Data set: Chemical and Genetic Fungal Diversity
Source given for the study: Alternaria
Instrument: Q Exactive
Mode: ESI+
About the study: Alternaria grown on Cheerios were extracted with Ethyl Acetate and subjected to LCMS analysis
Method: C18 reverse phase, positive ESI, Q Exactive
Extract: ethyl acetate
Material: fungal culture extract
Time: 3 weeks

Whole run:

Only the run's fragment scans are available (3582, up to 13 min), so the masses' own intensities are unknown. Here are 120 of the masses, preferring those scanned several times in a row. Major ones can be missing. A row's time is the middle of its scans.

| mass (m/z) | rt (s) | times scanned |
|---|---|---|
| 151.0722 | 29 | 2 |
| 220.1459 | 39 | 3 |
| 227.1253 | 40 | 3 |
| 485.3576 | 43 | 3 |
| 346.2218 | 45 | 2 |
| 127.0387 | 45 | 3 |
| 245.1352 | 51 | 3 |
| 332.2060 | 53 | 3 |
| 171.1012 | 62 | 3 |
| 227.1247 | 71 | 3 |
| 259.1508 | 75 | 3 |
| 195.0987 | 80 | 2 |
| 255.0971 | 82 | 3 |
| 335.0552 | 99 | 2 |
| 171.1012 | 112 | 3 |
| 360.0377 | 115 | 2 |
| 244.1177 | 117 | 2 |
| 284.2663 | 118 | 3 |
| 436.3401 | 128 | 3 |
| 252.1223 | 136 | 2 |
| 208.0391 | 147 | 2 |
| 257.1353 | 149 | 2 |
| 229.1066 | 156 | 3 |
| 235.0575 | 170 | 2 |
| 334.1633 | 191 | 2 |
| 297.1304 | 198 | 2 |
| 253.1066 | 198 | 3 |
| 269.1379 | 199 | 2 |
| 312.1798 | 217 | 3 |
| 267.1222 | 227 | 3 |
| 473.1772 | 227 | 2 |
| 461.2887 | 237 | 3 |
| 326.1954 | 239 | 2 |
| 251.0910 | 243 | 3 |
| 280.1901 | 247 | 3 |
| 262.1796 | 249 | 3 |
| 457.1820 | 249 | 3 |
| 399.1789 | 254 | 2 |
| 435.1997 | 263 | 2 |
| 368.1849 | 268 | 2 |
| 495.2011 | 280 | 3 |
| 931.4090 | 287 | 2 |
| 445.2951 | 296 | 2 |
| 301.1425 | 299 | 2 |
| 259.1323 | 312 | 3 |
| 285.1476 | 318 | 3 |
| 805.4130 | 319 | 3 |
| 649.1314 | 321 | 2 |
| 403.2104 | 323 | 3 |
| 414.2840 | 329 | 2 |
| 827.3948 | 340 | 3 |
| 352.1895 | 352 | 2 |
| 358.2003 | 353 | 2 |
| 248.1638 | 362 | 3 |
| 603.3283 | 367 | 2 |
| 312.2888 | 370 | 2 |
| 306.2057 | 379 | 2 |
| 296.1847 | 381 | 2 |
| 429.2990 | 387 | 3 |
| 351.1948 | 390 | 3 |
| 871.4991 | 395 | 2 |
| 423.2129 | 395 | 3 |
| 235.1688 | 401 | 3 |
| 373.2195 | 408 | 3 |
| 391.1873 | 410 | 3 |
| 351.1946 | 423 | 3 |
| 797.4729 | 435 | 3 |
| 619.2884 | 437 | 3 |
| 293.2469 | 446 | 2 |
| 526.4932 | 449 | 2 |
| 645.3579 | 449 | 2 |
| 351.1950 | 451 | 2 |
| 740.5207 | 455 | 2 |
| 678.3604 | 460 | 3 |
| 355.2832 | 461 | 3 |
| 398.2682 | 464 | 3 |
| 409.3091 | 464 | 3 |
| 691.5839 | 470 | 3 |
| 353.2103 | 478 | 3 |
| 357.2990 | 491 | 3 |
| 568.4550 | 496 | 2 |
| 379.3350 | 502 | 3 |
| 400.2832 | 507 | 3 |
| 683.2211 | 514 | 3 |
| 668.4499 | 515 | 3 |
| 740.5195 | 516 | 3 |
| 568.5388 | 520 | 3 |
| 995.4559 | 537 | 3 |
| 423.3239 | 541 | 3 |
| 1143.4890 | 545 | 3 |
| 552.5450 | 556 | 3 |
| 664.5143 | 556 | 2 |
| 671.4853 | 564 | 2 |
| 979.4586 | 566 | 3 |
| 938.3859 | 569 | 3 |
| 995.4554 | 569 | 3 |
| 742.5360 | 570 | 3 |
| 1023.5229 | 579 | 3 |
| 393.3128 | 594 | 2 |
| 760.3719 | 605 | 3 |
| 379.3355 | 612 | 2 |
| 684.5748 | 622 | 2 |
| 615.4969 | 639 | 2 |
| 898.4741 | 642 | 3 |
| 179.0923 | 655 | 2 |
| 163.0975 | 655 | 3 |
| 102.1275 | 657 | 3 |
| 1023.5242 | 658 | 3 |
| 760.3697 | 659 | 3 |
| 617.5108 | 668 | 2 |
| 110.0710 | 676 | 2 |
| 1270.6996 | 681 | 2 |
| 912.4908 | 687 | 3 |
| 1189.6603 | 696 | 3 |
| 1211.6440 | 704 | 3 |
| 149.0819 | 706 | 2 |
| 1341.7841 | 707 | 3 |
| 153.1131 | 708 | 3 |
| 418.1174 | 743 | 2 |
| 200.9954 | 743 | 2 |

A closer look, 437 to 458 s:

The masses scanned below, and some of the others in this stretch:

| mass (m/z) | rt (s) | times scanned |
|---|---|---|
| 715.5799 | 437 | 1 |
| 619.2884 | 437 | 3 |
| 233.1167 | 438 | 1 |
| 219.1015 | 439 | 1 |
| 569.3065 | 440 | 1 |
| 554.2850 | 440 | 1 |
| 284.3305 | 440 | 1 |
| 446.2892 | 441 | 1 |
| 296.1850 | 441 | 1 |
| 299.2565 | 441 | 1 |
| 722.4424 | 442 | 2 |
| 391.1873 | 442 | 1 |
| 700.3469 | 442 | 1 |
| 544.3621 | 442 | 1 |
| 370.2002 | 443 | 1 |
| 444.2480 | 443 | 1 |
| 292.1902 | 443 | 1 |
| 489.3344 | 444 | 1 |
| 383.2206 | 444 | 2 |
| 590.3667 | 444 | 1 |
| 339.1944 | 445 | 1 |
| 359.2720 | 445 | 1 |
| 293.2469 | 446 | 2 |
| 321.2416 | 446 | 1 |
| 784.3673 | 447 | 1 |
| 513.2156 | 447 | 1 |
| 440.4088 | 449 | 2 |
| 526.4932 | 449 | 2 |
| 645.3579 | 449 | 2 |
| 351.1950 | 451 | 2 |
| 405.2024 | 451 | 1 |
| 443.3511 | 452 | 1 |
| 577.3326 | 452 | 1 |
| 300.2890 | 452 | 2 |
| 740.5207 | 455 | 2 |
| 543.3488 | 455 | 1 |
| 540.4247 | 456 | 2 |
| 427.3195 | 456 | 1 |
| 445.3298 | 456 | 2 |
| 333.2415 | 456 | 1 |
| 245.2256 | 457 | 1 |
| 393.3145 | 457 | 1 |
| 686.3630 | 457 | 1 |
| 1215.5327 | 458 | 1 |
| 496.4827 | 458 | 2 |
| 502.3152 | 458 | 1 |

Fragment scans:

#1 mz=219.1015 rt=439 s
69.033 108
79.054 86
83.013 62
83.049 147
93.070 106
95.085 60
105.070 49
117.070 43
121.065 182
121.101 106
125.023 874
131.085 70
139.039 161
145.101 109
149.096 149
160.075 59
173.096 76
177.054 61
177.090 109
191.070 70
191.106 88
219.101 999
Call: The ion is C13H15O3+.
Fragment ions:
69.033 = C4H5O+
79.054 = C6H7+
83.013 = C4H3O2+
83.049 = C5H7O+
93.070 = C7H9+
95.085 = C7H11+
105.070 = C8H9+
117.070 = C9H9+
121.065 = C8H9O+
121.101 = C9H13+
125.023 = C6H5O3+
131.085 = C10H11+
139.039 = C7H7O3+
145.101 = C11H13+
149.096 = C10H13O+
173.096 = C12H13O+
177.054 = C10H9O3+
177.090 = C11H13O2+
191.070 = C11H11O3+
191.106 = C12H15O2+
219.101 = precursor

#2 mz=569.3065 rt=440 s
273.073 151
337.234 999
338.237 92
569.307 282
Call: C31H46NaO8+; most likely C31H46O8 as [M+Na]+. No structure assigned.
Fragment ions:
273.073 = C13H14NaO5+
337.234 = C18H34NaO4+
569.307 = precursor

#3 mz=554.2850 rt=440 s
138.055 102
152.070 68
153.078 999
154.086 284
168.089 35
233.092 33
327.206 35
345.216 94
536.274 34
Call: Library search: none. Formula candidates: C30H40N3O7+ 0.55. If right, neutral C30H39N3O7, [M+H]+. If C30H40N3O7+: fragment formulas: 345.216 C20H29N2O3+, 154.086 C8H12NO2+, 152.070 C8H10NO2+, 138.055 C7H8NO2+.

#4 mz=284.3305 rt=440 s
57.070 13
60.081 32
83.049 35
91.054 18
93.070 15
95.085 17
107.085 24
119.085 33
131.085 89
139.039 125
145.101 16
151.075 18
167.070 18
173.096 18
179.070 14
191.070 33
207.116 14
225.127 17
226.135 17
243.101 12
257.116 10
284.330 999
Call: Tentative composition C19H42N+.

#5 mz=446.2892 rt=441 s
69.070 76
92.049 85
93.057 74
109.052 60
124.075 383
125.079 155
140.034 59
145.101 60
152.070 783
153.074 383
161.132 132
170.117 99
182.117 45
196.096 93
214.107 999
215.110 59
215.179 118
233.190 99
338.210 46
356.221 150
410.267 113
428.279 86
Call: Tentative composition C26H40NO5+.
Fragment ions:
69.070 = C5H9+
92.049 = C6H6N+
124.075 = C7H10NO+
140.034 = C6H6NO3+
145.101 = C11H13+
152.070 = C8H10NO2+
161.132 = C12H17+
170.117 = C9H16NO2+
182.117 = C10H16NO2+
196.096 = C10H14NO3+
214.107 = C10H16NO4+
215.179 = C16H23+
233.190 = C16H25O+
356.221 = C22H30NO3+
410.267 = C26H36NO3+
428.279 = C26H38NO4+

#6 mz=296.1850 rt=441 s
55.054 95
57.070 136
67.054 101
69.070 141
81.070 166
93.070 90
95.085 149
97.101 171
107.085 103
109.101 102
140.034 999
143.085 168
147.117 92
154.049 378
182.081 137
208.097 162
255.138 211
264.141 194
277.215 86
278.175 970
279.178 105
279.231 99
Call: The ion is C16H26NO4+.
Fragment ions:
55.054 = C4H7+
57.070 = C4H9+
67.054 = C5H7+
69.070 = C5H9+
81.070 = C6H9+
93.070 = C7H9+
95.085 = C7H11+
97.101 = C7H13+
107.085 = C8H11+
109.101 = C8H13+
140.034 = C6H6NO3+
143.085 = C11H11+
147.117 = C11H15+
154.049 = C7H8NO3+
182.081 = C9H12NO3+
208.097 = C11H14NO3+
278.175 = C16H24NO3+

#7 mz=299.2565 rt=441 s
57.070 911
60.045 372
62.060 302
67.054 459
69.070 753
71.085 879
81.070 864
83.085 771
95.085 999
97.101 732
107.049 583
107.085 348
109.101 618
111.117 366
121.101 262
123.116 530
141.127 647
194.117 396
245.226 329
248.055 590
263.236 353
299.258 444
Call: C18H35O3+; most likely C18H34O3 as [M+H]+. No structure assigned.
Fragment ions:
57.070 = C4H9+
67.054 = C5H7+
69.070 = C5H9+
71.085 = C5H11+
81.070 = C6H9+
83.085 = C6H11+
95.085 = C7H11+
97.101 = C7H13+
107.049 = C7H7O+
107.085 = C8H11+
109.101 = C8H13+
111.117 = C8H15+
121.101 = C9H13+
123.116 = C9H15+
141.127 = C9H17O+
245.226 = C18H29+
263.236 = C18H31O+
299.258 = precursor
Chance of each structure for C18H34O3 [M+H]+:
9-Oxooctadecanoic acid, CCCCCCCCCC(=O)CCCCCCCC(=O)O: 46%
10-Oxooctadecanoic acid, CCCCCCCCC(=O)CCCCCCCCC(=O)O: 5%
FA 18:1+1O, CCCCCCCCC1OC1CCCCCCCC(=O)O: 4%
something else: 45%

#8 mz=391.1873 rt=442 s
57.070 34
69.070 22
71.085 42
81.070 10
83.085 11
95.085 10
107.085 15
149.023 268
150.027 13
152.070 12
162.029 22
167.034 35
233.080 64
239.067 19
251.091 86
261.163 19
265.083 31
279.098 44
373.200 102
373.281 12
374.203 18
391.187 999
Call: Tentative composition C23H28NaO4+. This ion alone may not settle the call.
Fragment ions:
57.070 = C4H9+
69.070 = C5H9+
71.085 = C5H11+
83.085 = C6H11+
107.085 = C8H11+
149.023 = C8H5O3+
167.034 = C8H7O4+
233.080 = C13H13O4+
239.067 = C13H12NaO3+
261.163 = C20H21+
265.083 = C15H14NaO3+
279.098 = C16H16NaO3+
391.187 = precursor

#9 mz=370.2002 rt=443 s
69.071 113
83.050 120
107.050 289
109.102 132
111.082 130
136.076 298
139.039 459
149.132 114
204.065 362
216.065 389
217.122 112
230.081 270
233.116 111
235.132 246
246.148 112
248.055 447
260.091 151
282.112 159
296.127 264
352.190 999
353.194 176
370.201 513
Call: The ion is C22H28NO4+.
Fragment ions:
136.076 = C8H10NO+
139.039 = C7H7O3+
149.132 = C11H17+
204.065 = C11H10NO3+
216.065 = C12H10NO3+
217.122 = C14H17O2+
230.081 = C13H12NO3+
233.116 = C14H17O3+
235.132 = C14H19O3+
246.148 = C15H20NO2+
260.091 = C14H14NO4+
282.112 = C17H16NO3+
296.127 = C18H18NO3+
352.190 = C22H26NO3+
370.201 = precursor

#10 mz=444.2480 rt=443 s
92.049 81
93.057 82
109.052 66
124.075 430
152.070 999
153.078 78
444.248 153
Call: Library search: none. Formula candidates: C24H34N3O5+ 0.72. If right, neutral C24H33N3O5, [M+H]+. If C24H34N3O5+: peaks explained: 152.070 C8H10NO2+, 124.075 C7H10NO+, 92.049 C6H6N+.

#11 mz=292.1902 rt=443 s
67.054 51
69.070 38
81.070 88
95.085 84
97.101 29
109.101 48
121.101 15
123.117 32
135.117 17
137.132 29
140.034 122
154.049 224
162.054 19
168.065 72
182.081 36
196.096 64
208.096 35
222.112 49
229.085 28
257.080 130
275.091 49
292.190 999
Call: C17H26NO3+; most likely C17H25NO3 as [M+H]+. No structure assigned.
Fragment ions:
67.054 = C5H7+
69.070 = C5H9+
81.070 = C6H9+
95.085 = C7H11+
97.101 = C7H13+
109.101 = C8H13+
121.101 = C9H13+
123.117 = C9H15+
135.117 = C10H15+
137.132 = C10H17+
140.034 = C6H6NO3+
154.049 = C7H8NO3+
162.054 = C9H8NO2+
168.065 = C8H10NO3+
182.081 = C9H12NO3+
196.096 = C10H14NO3+
208.096 = C11H14NO3+
222.112 = C12H16NO3+
292.190 = precursor
Chance of each structure for C17H25NO3 [M+H]+:
Fusaricide, CCC1Oc2ccn(O)c(=O)c2C2C(C)CC(C)CC12C: 22%
Chromenopyridin A, COn1ccc2c(c1=O)C1C(C)CC(C)CC1(C)C(C)O2: 3%
CCC1CC(C)CC2(C)C(C)Oc3ccn(O)c(=O)c3C12 (in silico): 3%
something else: 72%

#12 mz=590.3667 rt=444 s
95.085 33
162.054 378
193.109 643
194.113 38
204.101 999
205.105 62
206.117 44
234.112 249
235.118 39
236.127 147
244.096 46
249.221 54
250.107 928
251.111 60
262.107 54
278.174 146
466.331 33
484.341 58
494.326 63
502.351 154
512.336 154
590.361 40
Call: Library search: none. Formula candidates: C33H52NO8+ 0.80. If C33H52NO8+: fragment formulas: 512.336 C31H46NO5+, 502.351 C30H48NO5+, 494.326 C31H44NO4+, 484.341 C30H46NO4+, 278.174 C16H24NO3+, 262.107 C14H16NO4+, 250.107 C13H16NO4+, 249.221 C17H29O+, 244.096 C14H14NO3+, 236.127 C13H18NO3+, 234.112 C13H16NO3+, 206.117 C12H16NO2+, 204.101 C12H14NO2+, 162.054 C9H8NO2+.

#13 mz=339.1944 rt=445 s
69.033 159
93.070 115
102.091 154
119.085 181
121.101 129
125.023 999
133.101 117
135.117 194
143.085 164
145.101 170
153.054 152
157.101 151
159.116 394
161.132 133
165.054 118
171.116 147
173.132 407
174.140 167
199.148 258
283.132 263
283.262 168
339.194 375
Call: Tentative composition C22H27O3+. The call may need more than this one scan.
Fragment ions:
69.033 = C4H5O+
93.070 = C7H9+
119.085 = C9H11+
121.101 = C9H13+
125.023 = C6H5O3+
133.101 = C10H13+
135.117 = C10H15+
143.085 = C11H11+
145.101 = C11H13+
153.054 = C8H9O3+
157.101 = C12H13+
159.116 = C12H15+
161.132 = C12H17+
165.054 = C9H9O3+
171.116 = C13H15+
173.132 = C13H17+
174.140 = C13H18+•
199.148 = C15H19+
283.132 = C18H19O3+
339.194 = precursor

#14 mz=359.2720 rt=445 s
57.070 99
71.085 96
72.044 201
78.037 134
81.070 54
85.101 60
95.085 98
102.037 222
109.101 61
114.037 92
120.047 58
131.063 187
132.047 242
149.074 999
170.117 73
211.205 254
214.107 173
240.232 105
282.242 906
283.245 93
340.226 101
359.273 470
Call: C19H39N2O2S+; most likely C19H38N2O2S as [M+H]+. No structure assigned.
Fragment ions:
57.070 = C4H9+
71.085 = C5H11+
72.044 = C3H6NO+
78.037 = C2H8NS+
81.070 = C6H9+
85.101 = C6H13+
95.085 = C7H11+
102.037 = C4H8NS+
109.101 = C8H13+
114.037 = C5H8NS+
120.047 = C4H10NOS+
131.063 = C5H11N2S+
132.047 = C5H10NOS+
149.074 = C5H13N2OS+
170.117 = C9H16NO2+
211.205 = C14H27O+
240.232 = C15H30NO+
282.242 = C17H32NO2+
359.273 = precursor
Chance of each structure for C19H38N2O2S [M+H]+:
CCCCCCCCCCCCCC(=O)NCCC(=O)NCCS (in silico): 20%
something else: 80%

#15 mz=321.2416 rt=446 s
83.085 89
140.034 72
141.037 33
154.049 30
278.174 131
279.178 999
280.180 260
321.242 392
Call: The ion is C20H33O3+. This scan alone may not settle the call. Much of the strong signal is not assigned to this ion.

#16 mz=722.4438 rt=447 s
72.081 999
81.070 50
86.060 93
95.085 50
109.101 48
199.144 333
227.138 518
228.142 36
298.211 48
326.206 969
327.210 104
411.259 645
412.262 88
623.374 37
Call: Tentative composition C35H60N7O9+.
Fragment ions:
72.081 = C4H10N+
81.070 = C6H9+
86.060 = C4H8NO+
95.085 = C7H11+
109.101 = C8H13+
199.144 = C10H19N2O2+
227.138 = C11H19N2O3+
298.211 = C15H28N3O3+
326.206 = C16H28N3O4+

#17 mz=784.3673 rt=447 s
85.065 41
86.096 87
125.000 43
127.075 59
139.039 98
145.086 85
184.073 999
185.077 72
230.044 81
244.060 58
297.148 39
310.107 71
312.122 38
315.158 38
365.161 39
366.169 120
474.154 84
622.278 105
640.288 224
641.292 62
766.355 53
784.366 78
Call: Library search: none. No confident formula. Small ions: 145.086 C7H13O3+, 139.039 C7H7O3+, 127.075 C7H11O2+, 86.096 C5H12N+.

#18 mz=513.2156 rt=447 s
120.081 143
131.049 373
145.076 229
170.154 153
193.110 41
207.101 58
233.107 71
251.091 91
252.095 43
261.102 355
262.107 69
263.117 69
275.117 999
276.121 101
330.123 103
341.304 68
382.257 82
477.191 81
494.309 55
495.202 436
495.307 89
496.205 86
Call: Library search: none. No confident formula. Small ions: 170.154 C10H20NO+, 145.076 C9H9N2+, 120.081 C8H10N+.

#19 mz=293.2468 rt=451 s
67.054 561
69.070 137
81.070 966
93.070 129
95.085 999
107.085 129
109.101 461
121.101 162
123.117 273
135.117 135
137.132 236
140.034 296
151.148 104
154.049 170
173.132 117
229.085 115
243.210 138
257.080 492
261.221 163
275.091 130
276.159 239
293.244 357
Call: The ion is C19H33O2+.
Fragment ions:
67.054 = C5H7+
69.070 = C5H9+
81.070 = C6H9+
93.070 = C7H9+
95.085 = C7H11+
107.085 = C8H11+
109.101 = C8H13+
121.101 = C9H13+
123.117 = C9H15+
135.117 = C10H15+
137.132 = C10H17+
151.148 = C11H19+
243.210 = C18H27+
261.221 = C18H29O+
293.244 = precursor

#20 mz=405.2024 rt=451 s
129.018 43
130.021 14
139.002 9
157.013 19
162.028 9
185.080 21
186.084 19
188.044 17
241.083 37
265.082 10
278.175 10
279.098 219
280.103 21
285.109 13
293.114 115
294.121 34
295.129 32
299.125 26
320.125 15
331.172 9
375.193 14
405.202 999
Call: C24H30NaO4+; most likely C24H30O4 as [M+Na]+. No structure assigned.
Fragment ions:
129.018 = C5H5O4+
185.080 = C9H13O4+
241.083 = C13H14NaO3+
265.082 = C15H14NaO3+
279.098 = C16H16NaO3+
285.109 = C15H18NaO4+
293.114 = C17H18NaO3+
295.129 = C17H20NaO3+
299.125 = C16H20NaO4+
375.193 = C23H28NaO3+
405.202 = precursor

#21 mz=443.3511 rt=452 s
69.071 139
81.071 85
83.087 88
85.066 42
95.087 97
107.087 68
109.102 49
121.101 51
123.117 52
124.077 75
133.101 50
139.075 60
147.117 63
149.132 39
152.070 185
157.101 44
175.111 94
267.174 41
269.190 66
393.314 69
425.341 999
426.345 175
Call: C29H47O3+; most likely C29H46O3 as [M+H]+. No structure assigned. Class: Steroids and steroid derivatives.
Fragment ions:
121.101 = C9H13+
123.117 = C9H15+
133.101 = C10H13+
139.075 = C8H11O2+
147.117 = C11H15+
157.101 = C12H13+
175.111 = C12H15O+
269.190 = C19H25O+
393.314 = C28H41O+
425.341 = C29H45O2+

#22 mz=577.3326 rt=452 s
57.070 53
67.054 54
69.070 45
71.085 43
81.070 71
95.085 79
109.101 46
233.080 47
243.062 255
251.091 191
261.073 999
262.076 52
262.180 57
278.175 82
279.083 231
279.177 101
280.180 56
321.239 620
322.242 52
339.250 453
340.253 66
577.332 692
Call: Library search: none. No confident formula. Small ions: 95.085 C7H11+, 81.070 C6H9+, 67.054 C5H7+, 57.070 C4H9+.

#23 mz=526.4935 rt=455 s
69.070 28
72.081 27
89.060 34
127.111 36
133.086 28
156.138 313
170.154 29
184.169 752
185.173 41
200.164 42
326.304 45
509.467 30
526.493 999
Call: Tentative composition C31H64N3O3+. This scan alone may not settle the call.
Fragment ions:
127.111 = C8H15O+
156.138 = C9H18NO+
184.169 = C11H22NO+
200.164 = C11H22NO2+
326.304 = C20H40NO2+
526.493 = precursor

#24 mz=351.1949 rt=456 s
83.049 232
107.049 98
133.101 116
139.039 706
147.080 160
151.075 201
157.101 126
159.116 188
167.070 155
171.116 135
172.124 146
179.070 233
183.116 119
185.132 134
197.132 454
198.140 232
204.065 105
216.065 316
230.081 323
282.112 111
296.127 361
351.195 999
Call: Tentative composition C23H27O3+.
Fragment ions:
83.049 = C5H7O+
107.049 = C7H7O+
133.101 = C10H13+
139.039 = C7H7O3+
147.080 = C10H11O+
151.075 = C9H11O2+
157.101 = C12H13+
159.116 = C12H15+
167.070 = C9H11O3+
171.116 = C13H15+
172.124 = C13H16+•
179.070 = C10H11O3+
183.116 = C14H15+
185.132 = C14H17+
197.132 = C15H17+
198.140 = C15H18+•
351.195 = precursor

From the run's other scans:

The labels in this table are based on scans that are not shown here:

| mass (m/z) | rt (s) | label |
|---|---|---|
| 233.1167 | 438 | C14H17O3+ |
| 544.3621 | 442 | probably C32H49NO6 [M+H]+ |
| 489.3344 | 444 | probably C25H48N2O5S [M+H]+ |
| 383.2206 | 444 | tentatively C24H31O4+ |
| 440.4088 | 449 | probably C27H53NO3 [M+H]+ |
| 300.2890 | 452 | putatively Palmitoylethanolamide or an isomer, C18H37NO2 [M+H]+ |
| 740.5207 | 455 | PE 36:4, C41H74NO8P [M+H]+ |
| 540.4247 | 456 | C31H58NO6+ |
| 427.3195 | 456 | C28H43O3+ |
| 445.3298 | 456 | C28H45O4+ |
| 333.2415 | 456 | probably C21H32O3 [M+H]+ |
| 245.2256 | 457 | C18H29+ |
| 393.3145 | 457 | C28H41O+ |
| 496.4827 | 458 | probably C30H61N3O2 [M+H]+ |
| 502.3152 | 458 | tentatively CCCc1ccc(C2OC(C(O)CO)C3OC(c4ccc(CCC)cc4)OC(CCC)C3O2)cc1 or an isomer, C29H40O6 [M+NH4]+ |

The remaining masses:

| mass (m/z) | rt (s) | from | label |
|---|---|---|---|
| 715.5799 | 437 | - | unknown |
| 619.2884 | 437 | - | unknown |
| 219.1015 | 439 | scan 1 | C13H15O3+ |
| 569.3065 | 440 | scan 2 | probably C31H46O8 [M+Na]+ |
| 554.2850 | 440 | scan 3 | unknown |
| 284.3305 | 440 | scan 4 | tentatively C19H42N+ |
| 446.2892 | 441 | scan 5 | tentatively C26H40NO5+ |
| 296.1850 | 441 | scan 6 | C16H26NO4+ |
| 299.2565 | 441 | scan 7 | probably C18H34O3 [M+H]+ |
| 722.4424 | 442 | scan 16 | tentatively C35H60N7O9+ |
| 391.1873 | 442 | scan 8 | tentatively C23H28NaO4+ |
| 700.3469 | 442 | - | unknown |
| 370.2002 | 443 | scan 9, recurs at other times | C22H28NO4+ (perhaps background, or a peak's tail) |
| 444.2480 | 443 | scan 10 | unknown |
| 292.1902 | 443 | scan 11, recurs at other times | probably C17H25NO3 [M+H]+ (perhaps background, or a peak's tail) |
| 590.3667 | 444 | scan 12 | unknown |
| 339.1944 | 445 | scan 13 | tentatively C22H27O3+ |
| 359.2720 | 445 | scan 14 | probably C19H38N2O2S [M+H]+ |
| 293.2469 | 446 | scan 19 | C19H33O2+ |
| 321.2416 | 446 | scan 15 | probably C20H33O3+ (the spectrum may be mixed) |
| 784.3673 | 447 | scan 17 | unknown |
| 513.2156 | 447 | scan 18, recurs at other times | unknown (perhaps background, or a peak's tail) |
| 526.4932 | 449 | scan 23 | tentatively C31H64N3O3+ |
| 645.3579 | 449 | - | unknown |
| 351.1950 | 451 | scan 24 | tentatively C23H27O3+ |
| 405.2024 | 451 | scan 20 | probably C24H30O4 [M+Na]+ |
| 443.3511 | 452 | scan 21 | probably C29H46O3 [M+H]+ |
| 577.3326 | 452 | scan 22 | unknown |
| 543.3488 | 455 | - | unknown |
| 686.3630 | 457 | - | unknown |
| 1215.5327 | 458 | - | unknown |